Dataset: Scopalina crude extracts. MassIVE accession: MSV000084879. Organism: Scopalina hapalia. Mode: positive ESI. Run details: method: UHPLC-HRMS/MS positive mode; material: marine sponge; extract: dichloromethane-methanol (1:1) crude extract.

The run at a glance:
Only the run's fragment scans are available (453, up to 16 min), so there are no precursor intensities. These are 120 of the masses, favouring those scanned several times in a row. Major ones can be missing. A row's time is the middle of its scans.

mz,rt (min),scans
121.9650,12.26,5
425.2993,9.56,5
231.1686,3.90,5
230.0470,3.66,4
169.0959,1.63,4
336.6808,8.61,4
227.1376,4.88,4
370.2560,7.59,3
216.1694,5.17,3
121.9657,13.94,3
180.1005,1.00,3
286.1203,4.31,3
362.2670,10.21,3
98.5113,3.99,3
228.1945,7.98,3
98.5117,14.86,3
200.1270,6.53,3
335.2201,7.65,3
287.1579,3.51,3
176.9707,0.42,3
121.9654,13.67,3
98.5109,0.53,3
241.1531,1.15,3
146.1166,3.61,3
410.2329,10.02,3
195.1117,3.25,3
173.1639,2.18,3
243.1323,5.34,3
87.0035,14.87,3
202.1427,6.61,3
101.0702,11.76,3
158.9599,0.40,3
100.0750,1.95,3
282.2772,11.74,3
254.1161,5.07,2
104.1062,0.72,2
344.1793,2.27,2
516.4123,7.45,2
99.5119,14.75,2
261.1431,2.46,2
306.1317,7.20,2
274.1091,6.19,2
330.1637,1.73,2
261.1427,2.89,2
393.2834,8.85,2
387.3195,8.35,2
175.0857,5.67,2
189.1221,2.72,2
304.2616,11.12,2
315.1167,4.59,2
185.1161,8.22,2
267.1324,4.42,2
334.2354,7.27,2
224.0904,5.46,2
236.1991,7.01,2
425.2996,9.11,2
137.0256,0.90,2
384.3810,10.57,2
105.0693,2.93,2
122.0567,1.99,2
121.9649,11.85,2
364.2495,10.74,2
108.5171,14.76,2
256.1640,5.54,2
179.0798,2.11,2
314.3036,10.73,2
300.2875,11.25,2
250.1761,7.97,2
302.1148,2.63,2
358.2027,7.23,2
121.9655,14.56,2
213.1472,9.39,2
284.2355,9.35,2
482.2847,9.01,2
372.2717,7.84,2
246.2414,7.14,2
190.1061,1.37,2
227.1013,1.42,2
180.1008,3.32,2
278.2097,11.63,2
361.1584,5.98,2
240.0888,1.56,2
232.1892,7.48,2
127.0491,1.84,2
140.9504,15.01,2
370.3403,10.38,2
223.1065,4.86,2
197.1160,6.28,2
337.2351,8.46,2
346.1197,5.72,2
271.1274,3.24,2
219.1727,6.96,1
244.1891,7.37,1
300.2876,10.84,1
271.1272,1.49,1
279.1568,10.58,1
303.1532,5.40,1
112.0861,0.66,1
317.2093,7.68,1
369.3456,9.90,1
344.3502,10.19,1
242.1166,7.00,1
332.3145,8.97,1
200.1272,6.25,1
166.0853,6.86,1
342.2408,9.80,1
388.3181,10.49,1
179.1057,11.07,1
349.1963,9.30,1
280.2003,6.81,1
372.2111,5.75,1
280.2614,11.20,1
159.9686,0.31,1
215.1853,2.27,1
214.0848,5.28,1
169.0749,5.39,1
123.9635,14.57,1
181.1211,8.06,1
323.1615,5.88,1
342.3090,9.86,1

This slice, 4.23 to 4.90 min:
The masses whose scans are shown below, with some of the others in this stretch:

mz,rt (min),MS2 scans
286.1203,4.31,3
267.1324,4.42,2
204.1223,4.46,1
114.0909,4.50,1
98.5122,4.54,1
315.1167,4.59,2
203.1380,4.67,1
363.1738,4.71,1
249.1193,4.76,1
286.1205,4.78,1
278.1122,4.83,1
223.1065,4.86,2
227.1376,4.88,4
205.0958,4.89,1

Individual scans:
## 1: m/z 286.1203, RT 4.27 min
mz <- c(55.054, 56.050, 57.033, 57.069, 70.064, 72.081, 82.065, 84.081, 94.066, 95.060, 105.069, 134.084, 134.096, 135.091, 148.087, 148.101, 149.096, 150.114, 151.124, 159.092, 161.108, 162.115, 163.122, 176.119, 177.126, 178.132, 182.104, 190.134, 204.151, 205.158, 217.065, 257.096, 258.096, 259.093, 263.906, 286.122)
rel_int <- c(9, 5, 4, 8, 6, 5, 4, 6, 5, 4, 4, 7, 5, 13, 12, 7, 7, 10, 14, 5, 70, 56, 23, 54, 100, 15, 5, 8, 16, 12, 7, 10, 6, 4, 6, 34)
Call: By mass alone: 163.122 C10H15N2+, 161.108 C10H13N2+, 148.087 C8H10N3+, 135.091 C8H11N2+, 134.096 C9H12N+, 84.081 C5H10N+, 70.064 C4H8N+, 57.069 C4H9+, 55.054 C4H7+. Formula candidates: C12H20N3O3S+ 0.43. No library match.

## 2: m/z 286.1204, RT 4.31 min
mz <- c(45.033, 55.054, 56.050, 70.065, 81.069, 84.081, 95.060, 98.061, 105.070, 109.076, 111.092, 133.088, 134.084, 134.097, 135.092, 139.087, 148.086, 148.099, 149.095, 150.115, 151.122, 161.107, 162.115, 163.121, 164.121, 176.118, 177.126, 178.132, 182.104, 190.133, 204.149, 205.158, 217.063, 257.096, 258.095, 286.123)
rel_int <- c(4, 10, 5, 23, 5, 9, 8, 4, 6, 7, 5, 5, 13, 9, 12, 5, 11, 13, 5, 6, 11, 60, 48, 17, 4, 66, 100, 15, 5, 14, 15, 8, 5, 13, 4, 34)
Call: By mass alone: 161.107 C10H13N2+, 151.122 C9H15N2+, 148.086 C8H10N3+, 139.087 C7H11N2O+, 135.092 C8H11N2+, 134.097 C9H12N+, 109.076 C6H9N2+, 105.070 C8H9+, 95.060 C5H7N2+, 84.081 C5H10N+, 81.069 C6H9+, 70.065 C4H8N+, 56.050 C3H6N+, 55.054 C4H7+. Possible markers: 70.065 (proline immonium). Formula candidates: C12H20N3O3S+ 0.37. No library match.

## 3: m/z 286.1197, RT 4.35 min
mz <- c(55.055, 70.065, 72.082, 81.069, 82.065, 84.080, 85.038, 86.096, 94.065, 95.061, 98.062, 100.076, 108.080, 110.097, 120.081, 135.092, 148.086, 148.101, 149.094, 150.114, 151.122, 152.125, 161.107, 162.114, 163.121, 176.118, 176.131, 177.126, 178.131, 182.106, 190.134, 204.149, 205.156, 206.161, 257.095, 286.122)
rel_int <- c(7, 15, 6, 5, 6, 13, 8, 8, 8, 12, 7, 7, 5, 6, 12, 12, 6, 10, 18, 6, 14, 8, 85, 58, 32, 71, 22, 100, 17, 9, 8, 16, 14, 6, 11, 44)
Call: By mass alone: 161.107 C10H13N2+, 151.122 C9H15N2+, 148.086 C8H10N3+, 135.092 C8H11N2+, 120.081 C8H10N+, 110.097 C7H12N+, 108.080 C7H10N+, 95.061 C5H7N2+, 94.065 C6H8N+, 86.096 C5H12N+, 84.080 C5H10N+, 82.065 C5H8N+, 81.069 C6H9+, 70.065 C4H8N+, 55.055 C4H7+. Formula candidates: C12H20N3O3S+ 0.44. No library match.

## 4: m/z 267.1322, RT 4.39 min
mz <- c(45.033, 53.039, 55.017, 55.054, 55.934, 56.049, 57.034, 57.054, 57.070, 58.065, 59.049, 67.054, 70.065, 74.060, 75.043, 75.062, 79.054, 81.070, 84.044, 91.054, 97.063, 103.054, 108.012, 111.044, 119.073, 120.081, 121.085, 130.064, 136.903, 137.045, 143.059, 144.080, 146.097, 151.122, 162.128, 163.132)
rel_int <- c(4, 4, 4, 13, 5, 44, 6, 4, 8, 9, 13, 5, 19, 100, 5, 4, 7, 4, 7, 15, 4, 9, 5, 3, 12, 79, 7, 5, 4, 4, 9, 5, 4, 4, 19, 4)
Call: Likely H-Thr-Phe-OH, CC(O)C(N)C(=O)NC(Cc1ccccc1)C(=O)O or a close isomer (C13H18N2O4, [M+H]+). Confidence 0.79. Likely class: Carboxylic acids and derivatives.
Peaks: 45.033 = C2H5O+; 55.017 = C3H3O+; 55.054 = C4H7+; 56.049 = C3H6N+; 57.034 = C3H5O+; 57.070 = C4H9+; 58.065 = C3H8N+; 59.049 = C3H7O+; 67.054 = C5H7+; 70.065 = C4H8N+; 74.060 = C3H8NO+; 79.054 = C6H7+; 81.070 = C6H9+; 84.044 = C4H6NO+; 91.054 = C7H7+; 103.054 = C8H7+; 119.073 = C8H9N+•; 120.081 = C8H10N+; 144.080 = C10H10N+; 146.097 = C10H12N+; 162.128 = C11H16N+

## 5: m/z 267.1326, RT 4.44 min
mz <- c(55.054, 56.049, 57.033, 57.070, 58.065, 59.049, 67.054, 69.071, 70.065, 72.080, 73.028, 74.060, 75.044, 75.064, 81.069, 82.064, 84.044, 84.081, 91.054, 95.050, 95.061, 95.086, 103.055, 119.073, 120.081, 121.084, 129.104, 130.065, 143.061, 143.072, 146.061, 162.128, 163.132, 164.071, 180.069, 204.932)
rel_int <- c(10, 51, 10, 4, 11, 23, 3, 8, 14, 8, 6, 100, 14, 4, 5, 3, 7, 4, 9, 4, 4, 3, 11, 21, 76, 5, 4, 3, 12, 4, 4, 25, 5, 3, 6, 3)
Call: Likely H-Thr-Phe-OH, CC(O)C(N)C(=O)NC(Cc1ccccc1)C(=O)O or a close isomer (C13H18N2O4, [M+H]+). Confidence 0.79. Likely class: Carboxylic acids and derivatives.
Peaks: 55.054 = C4H7+; 56.049 = C3H6N+; 57.033 = C3H5O+; 57.070 = C4H9+; 58.065 = C3H8N+; 59.049 = C3H7O+; 69.071 = C5H9+; 70.065 = C4H8N+; 72.080 = C4H10N+; 73.028 = C3H5O2+; 74.060 = C3H8NO+; 75.044 = C3H7O2+; 81.069 = C6H9+; 84.044 = C4H6NO+; 91.054 = C7H7+; 103.055 = C8H7+; 119.073 = C8H9N+•; 120.081 = C8H10N+; 143.061 = C9H7N2+; 162.128 = C11H16N+

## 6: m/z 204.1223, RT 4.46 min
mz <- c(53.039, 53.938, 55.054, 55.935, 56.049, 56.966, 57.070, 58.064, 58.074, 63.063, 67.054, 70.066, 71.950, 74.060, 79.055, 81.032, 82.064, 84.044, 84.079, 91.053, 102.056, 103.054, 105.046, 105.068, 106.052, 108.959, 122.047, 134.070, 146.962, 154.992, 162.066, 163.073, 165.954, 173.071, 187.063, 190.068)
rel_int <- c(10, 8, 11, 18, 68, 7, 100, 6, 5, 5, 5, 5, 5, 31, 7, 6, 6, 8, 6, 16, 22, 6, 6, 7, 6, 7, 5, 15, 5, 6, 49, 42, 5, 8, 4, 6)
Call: Composition C9H18NO4+; not identified further. Confidence 0.94. Likely class: Carboxylic acids and derivatives.
Peaks: 53.039 = C4H5+; 55.054 = C4H7+; 56.049 = C3H6N+; 57.070 = C4H9+; 58.064 = C3H8N+; 67.054 = C5H7+; 70.066 = C4H8N+; 74.060 = C3H8NO+; 79.055 = C6H7+; 82.064 = C5H8N+; 84.044 = C4H6NO+; 91.053 = C7H7+; 102.056 = C4H8NO2+; 103.054 = C8H7+

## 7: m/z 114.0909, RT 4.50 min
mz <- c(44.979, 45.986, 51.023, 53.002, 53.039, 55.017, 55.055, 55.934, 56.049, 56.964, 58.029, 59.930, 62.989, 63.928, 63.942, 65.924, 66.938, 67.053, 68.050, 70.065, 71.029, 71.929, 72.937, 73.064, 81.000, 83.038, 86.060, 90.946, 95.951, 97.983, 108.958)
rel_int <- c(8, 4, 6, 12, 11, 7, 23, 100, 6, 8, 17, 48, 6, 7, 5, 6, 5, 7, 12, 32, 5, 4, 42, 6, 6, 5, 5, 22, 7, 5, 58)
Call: C6H12NO+; most likely C6H11NO as [M+H]+. No structure assigned. Much of the strong signal is not assigned to this ion.

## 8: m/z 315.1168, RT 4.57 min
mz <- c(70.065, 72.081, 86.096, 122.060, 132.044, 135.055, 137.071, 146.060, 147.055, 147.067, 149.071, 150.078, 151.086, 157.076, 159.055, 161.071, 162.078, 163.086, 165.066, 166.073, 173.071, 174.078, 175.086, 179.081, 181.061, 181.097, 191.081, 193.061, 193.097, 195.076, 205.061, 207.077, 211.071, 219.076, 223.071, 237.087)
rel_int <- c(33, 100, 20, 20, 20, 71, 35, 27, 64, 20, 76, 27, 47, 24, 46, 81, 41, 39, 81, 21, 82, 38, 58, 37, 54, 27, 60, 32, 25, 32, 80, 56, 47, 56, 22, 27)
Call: C13H19N2O7+; most likely C13H18N2O7 as [M+H]+. No structure assigned. Confidence 0.96.
Peaks: 70.065 = C4H8N+; 72.081 = C4H10N+; 86.096 = C5H12N+; 122.060 = C7H8NO+; 132.044 = C8H6NO+; 135.055 = C7H7N2O+; 137.071 = C7H9N2O+; 146.060 = C9H8NO+; 147.055 = C8H7N2O+; 147.067 = C9H9NO+•; 149.071 = C8H9N2O+; 150.078 = C8H10N2O+•; 151.086 = C8H11N2O+; 157.076 = C10H9N2+; 159.055 = C9H7N2O+; 161.071 = C9H9N2O+; 162.078 = C9H10N2O+•; 163.086 = C9H11N2O+; 165.066 = C8H9N2O2+; 173.071 = C10H9N2O+; 174.078 = C10H10N2O+•; 175.086 = C10H11N2O+; 179.081 = C9H11N2O2+; 181.061 = C8H9N2O3+; 181.097 = C9H13N2O2+; 191.081 = C10H11N2O2+; 193.061 = C9H9N2O3+; 193.097 = C10H13N2O2+; 195.076 = C9H11N2O3+; 205.061 = C10H9N2O3+; 207.077 = C10H11N2O3+; 211.071 = C9H11N2O4+; 219.076 = C11H11N2O3+; 223.071 = C10H11N2O4+ (C3H8O3 lost); 237.087 = C11H13N2O4+ (C2H6O3 lost)

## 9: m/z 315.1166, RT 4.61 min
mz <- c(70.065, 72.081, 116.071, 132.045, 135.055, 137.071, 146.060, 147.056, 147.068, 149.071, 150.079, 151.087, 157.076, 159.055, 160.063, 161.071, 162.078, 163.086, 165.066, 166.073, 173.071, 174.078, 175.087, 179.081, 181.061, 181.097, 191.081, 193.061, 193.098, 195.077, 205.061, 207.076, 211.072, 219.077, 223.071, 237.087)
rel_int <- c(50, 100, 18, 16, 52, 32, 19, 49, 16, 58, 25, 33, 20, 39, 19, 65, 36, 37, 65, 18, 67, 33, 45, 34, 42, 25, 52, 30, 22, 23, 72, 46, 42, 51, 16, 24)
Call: C13H19N2O7+; most likely C13H18N2O7 as [M+H]+. No structure assigned. Confidence 0.96.
Peaks: 70.065 = C4H8N+; 72.081 = C4H10N+; 116.071 = C5H10NO2+; 132.045 = C8H6NO+; 135.055 = C7H7N2O+; 137.071 = C7H9N2O+; 146.060 = C9H8NO+; 147.056 = C8H7N2O+; 147.068 = C9H9NO+•; 149.071 = C8H9N2O+; 150.079 = C8H10N2O+•; 151.087 = C8H11N2O+; 157.076 = C10H9N2+; 159.055 = C9H7N2O+; 160.063 = C9H8N2O+•; 161.071 = C9H9N2O+; 162.078 = C9H10N2O+•; 163.086 = C9H11N2O+; 165.066 = C8H9N2O2+; 173.071 = C10H9N2O+; 174.078 = C10H10N2O+•; 175.087 = C10H11N2O+; 179.081 = C9H11N2O2+; 181.061 = C8H9N2O3+; 181.097 = C9H13N2O2+; 191.081 = C10H11N2O2+; 193.061 = C9H9N2O3+; 193.098 = C10H13N2O2+; 195.077 = C9H11N2O3+; 205.061 = C10H9N2O3+; 207.076 = C10H11N2O3+; 211.072 = C9H11N2O4+; 219.077 = C11H11N2O3+; 223.071 = C10H11N2O4+ (C3H8O3 lost); 237.087 = C11H13N2O4+ (C2H6O3 lost)

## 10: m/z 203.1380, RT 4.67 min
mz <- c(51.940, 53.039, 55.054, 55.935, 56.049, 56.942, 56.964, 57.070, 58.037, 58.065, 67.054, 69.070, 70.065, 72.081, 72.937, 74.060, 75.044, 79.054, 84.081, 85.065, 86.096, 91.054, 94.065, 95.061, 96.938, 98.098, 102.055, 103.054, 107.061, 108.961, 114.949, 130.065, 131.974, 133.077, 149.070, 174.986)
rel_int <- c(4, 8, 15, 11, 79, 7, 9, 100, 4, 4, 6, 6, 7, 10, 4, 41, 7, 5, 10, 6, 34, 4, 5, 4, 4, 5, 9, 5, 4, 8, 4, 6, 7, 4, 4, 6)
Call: Ion formula probably C9H19N2O3+. Confidence 0.77.
Peaks: 53.039 = C4H5+; 55.054 = C4H7+; 56.049 = C3H6N+; 57.070 = C4H9+; 58.065 = C3H8N+; 67.054 = C5H7+; 69.070 = C5H9+; 70.065 = C4H8N+; 72.081 = C4H10N+; 74.060 = C3H8NO+; 75.044 = C3H7O2+; 79.054 = C6H7+; 84.081 = C5H10N+; 85.065 = C5H9O+; 86.096 = C5H12N+; 94.065 = C6H8N+; 95.061 = C5H7N2+; 102.055 = C4H8NO2+; 103.054 = C8H7+

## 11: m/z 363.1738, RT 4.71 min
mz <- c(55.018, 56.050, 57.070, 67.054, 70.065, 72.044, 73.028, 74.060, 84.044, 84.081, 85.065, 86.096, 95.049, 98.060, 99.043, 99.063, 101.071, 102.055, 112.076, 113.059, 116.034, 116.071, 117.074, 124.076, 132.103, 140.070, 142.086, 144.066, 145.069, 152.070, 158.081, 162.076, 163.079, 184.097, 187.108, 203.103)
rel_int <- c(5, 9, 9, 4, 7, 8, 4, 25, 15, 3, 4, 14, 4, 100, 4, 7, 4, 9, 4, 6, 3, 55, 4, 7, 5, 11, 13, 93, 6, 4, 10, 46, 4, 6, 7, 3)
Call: By mass alone: 144.066 C6H10NO3+, 124.076 C7H10NO+, 116.071 C5H10NO2+, 102.055 C4H8NO2+, 86.096 C5H12N+, 84.044 C4H6NO+, 74.060 C3H8NO+, 72.044 C3H6NO+, 70.065 C4H8N+, 57.070 C4H9+, 56.050 C3H6N+, 55.018 C3H3O+. Possible markers: 84.044 (glutamate or glutamine fragment). Formula candidates: C15H27N2O8+ 0.44. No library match.

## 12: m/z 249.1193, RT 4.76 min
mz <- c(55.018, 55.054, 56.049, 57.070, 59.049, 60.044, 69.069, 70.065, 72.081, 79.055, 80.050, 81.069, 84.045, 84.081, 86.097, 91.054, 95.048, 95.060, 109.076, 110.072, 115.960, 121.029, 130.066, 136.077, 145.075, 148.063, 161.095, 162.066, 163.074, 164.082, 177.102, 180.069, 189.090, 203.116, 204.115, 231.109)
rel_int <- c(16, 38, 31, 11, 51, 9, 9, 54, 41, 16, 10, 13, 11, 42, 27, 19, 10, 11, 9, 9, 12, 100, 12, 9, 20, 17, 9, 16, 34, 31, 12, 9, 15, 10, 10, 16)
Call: Losses from the precursor: CH2O2 to 203.116. By mass alone: 109.076 C6H9N2+, 95.060 C5H7N2+, 91.054 C7H7+, 86.097 C5H12N+, 84.081 C5H10N+, 84.045 C4H6NO+, 81.069 C6H9+, 80.050 C5H6N+, 72.081 C4H10N+, 70.065 C4H8N+, 60.044 C2H6NO+, 59.049 C3H7O+, 57.070 C4H9+, 56.049 C3H6N+, 55.054 C4H7+, 55.018 C3H3O+. Possible markers: 91.054 (benzyl or tropylium), 86.097 (leucine or isoleucine immonium), 84.081 (lysine or pipecolate immonium). Formula candidates: C11H18N2NaO3+ 0.10. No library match.

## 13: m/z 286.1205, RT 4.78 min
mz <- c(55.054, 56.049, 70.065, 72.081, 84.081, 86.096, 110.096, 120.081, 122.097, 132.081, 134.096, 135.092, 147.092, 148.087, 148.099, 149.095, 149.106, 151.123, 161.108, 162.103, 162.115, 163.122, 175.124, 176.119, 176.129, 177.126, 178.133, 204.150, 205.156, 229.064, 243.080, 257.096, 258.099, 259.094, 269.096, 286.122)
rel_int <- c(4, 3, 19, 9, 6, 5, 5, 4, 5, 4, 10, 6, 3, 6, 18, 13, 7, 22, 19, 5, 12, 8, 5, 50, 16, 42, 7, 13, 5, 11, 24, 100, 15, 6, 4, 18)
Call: Formula candidates: C12H20N3O3S+ 0.90. If right, neutral C12H19N3O3S, [M+H]+. Assuming C12H20N3O3S+: assigned ions: 269.096 C12H17N2O3S+, 257.096 C11H17N2O3S+, 243.080 C10H15N2O3S+, 229.064 C9H13N2O3S+, 204.150 C12H18N3+, 178.133 C10H16N3+, 176.129 C8H18NO3+, 176.119 C10H14N3+, 175.124 C11H15N2+, 163.122 C10H15N2+, 162.103 C9H12N3+, 161.108 C10H13N2+, 151.123 C9H15N2+, 149.106 C9H13N2+, 149.095 C10H13O+, 148.087 C8H10N3+, 135.092 C8H11N2+, 134.096 C9H12N+, 122.097 C8H12N+, 120.081 C8H10N+, 110.096 C7H12N+, 86.096 C5H12N+, 84.081 C5H10N+, 72.081 C4H10N+, 70.065 C4H8N+. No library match.

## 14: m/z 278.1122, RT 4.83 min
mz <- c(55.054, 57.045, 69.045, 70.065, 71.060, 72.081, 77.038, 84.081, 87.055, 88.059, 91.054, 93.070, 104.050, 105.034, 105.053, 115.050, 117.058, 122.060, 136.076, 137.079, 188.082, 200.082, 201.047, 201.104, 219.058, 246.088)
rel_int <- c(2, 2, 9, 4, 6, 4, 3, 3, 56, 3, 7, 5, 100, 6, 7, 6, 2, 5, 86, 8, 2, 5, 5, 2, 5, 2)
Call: Ion formula probably C13H16N3O4+. Confidence 0.53.
Peaks: 69.045 = C3H5N2+; 70.065 = C4H8N+; 71.060 = C3H7N2+; 87.055 = C3H7N2O+; 91.054 = C7H7+; 93.070 = C7H9+; 104.050 = C7H6N+; 105.034 = C7H5O+; 115.050 = C4H7N2O2+; 122.060 = C7H8NO+; 136.076 = C8H10NO+; 200.082 = C11H10N3O+ (C2H6O3 lost)

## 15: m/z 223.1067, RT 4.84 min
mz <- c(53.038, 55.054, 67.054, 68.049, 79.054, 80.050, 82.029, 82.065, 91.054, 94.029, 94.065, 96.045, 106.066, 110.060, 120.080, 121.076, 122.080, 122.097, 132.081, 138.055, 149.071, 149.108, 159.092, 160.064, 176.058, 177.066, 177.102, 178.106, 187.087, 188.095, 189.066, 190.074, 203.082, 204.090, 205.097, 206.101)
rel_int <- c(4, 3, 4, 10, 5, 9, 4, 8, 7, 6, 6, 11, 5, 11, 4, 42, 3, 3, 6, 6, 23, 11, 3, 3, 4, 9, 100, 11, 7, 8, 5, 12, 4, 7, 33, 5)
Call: C11H15N2O3+; most likely C11H14N2O3 as [M+H]+. No structure assigned. Confidence 0.95.
Peaks: 53.038 = C4H5+; 68.049 = C4H6N+; 79.054 = C6H7+; 80.050 = C5H6N+; 82.029 = C4H4NO+; 82.065 = C5H8N+; 91.054 = C7H7+; 94.029 = C5H4NO+; 94.065 = C6H8N+; 96.045 = C5H6NO+; 106.066 = C7H8N+; 110.060 = C6H8NO+; 121.076 = C7H9N2+; 132.081 = C9H10N+ (C2H5NO3 lost); 138.055 = C7H8NO2+ (C4H7NO lost); 149.071 = C8H9N2O+ (C3H6O2 lost); 149.108 = C9H13N2+ (C2H2O3 lost); 177.066 = C9H9N2O2+ (C2H6O lost); 177.102 = C10H13N2O+ (CH2O2 lost); 187.087 = C11H11N2O+ (2 H2O lost); 189.066 = C10H9N2O2+; 190.074 = C10H10N2O2+•; 205.097 = C11H13N2O2+ (H2O lost)

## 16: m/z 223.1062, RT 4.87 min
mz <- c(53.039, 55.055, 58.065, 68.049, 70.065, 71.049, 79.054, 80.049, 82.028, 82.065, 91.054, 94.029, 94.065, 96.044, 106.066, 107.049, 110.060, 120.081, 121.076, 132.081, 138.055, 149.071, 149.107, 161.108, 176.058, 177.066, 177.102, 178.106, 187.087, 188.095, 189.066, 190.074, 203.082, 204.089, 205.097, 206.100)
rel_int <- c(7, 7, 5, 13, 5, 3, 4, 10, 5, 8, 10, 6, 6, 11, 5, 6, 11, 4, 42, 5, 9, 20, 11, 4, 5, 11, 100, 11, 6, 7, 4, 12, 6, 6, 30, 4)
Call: C11H15N2O3+; most likely C11H14N2O3 as [M+H]+. No structure assigned. Confidence 0.95.
Peaks: 53.039 = C4H5+; 55.055 = C4H7+; 58.065 = C3H8N+; 68.049 = C4H6N+; 70.065 = C4H8N+; 79.054 = C6H7+; 80.049 = C5H6N+; 82.028 = C4H4NO+; 82.065 = C5H8N+; 91.054 = C7H7+; 94.029 = C5H4NO+; 94.065 = C6H8N+; 96.044 = C5H6NO+; 106.066 = C7H8N+; 107.049 = C7H7O+; 110.060 = C6H8NO+; 120.081 = C8H10N+; 121.076 = C7H9N2+; 132.081 = C9H10N+ (C2H5NO3 lost); 138.055 = C7H8NO2+ (C4H7NO lost); 149.071 = C8H9N2O+ (C3H6O2 lost); 149.107 = C9H13N2+ (C2H2O3 lost); 161.108 = C10H13N2+ (CH2O3 lost); 177.066 = C9H9N2O2+ (C2H6O lost); 177.102 = C10H13N2O+ (CH2O2 lost); 187.087 = C11H11N2O+ (2 H2O lost); 190.074 = C10H10N2O2+•; 205.097 = C11H13N2O2+ (H2O lost)

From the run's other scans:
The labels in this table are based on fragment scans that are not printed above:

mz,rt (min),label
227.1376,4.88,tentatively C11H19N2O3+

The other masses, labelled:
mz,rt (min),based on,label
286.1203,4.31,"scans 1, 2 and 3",unknown
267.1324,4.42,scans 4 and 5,"likely H-Thr-Phe-OH or an isomer, C13H18N2O4 [M+H]+"
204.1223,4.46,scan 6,C9H18NO4+
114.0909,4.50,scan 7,probably C6H11NO [M+H]+ (the spectrum may be mixed)
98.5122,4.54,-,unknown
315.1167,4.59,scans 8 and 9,probably C13H18N2O7 [M+H]+
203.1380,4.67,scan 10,tentatively C9H19N2O3+
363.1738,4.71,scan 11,unknown
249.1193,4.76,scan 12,unknown
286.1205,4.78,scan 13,unknown
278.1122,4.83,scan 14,tentatively C13H16N3O4+
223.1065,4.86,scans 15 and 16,probably C11H14N2O3 [M+H]+
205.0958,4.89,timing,probably [M+H-H2O]+ of the molecule that gives 223.1065 (C11H14N2O3)

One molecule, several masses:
- At 4.86 min, 2 masses probably come from one molecule, C11H14N2O3: 223.1065 [M+H]+ and 205.0958 [M+H-H2O]+.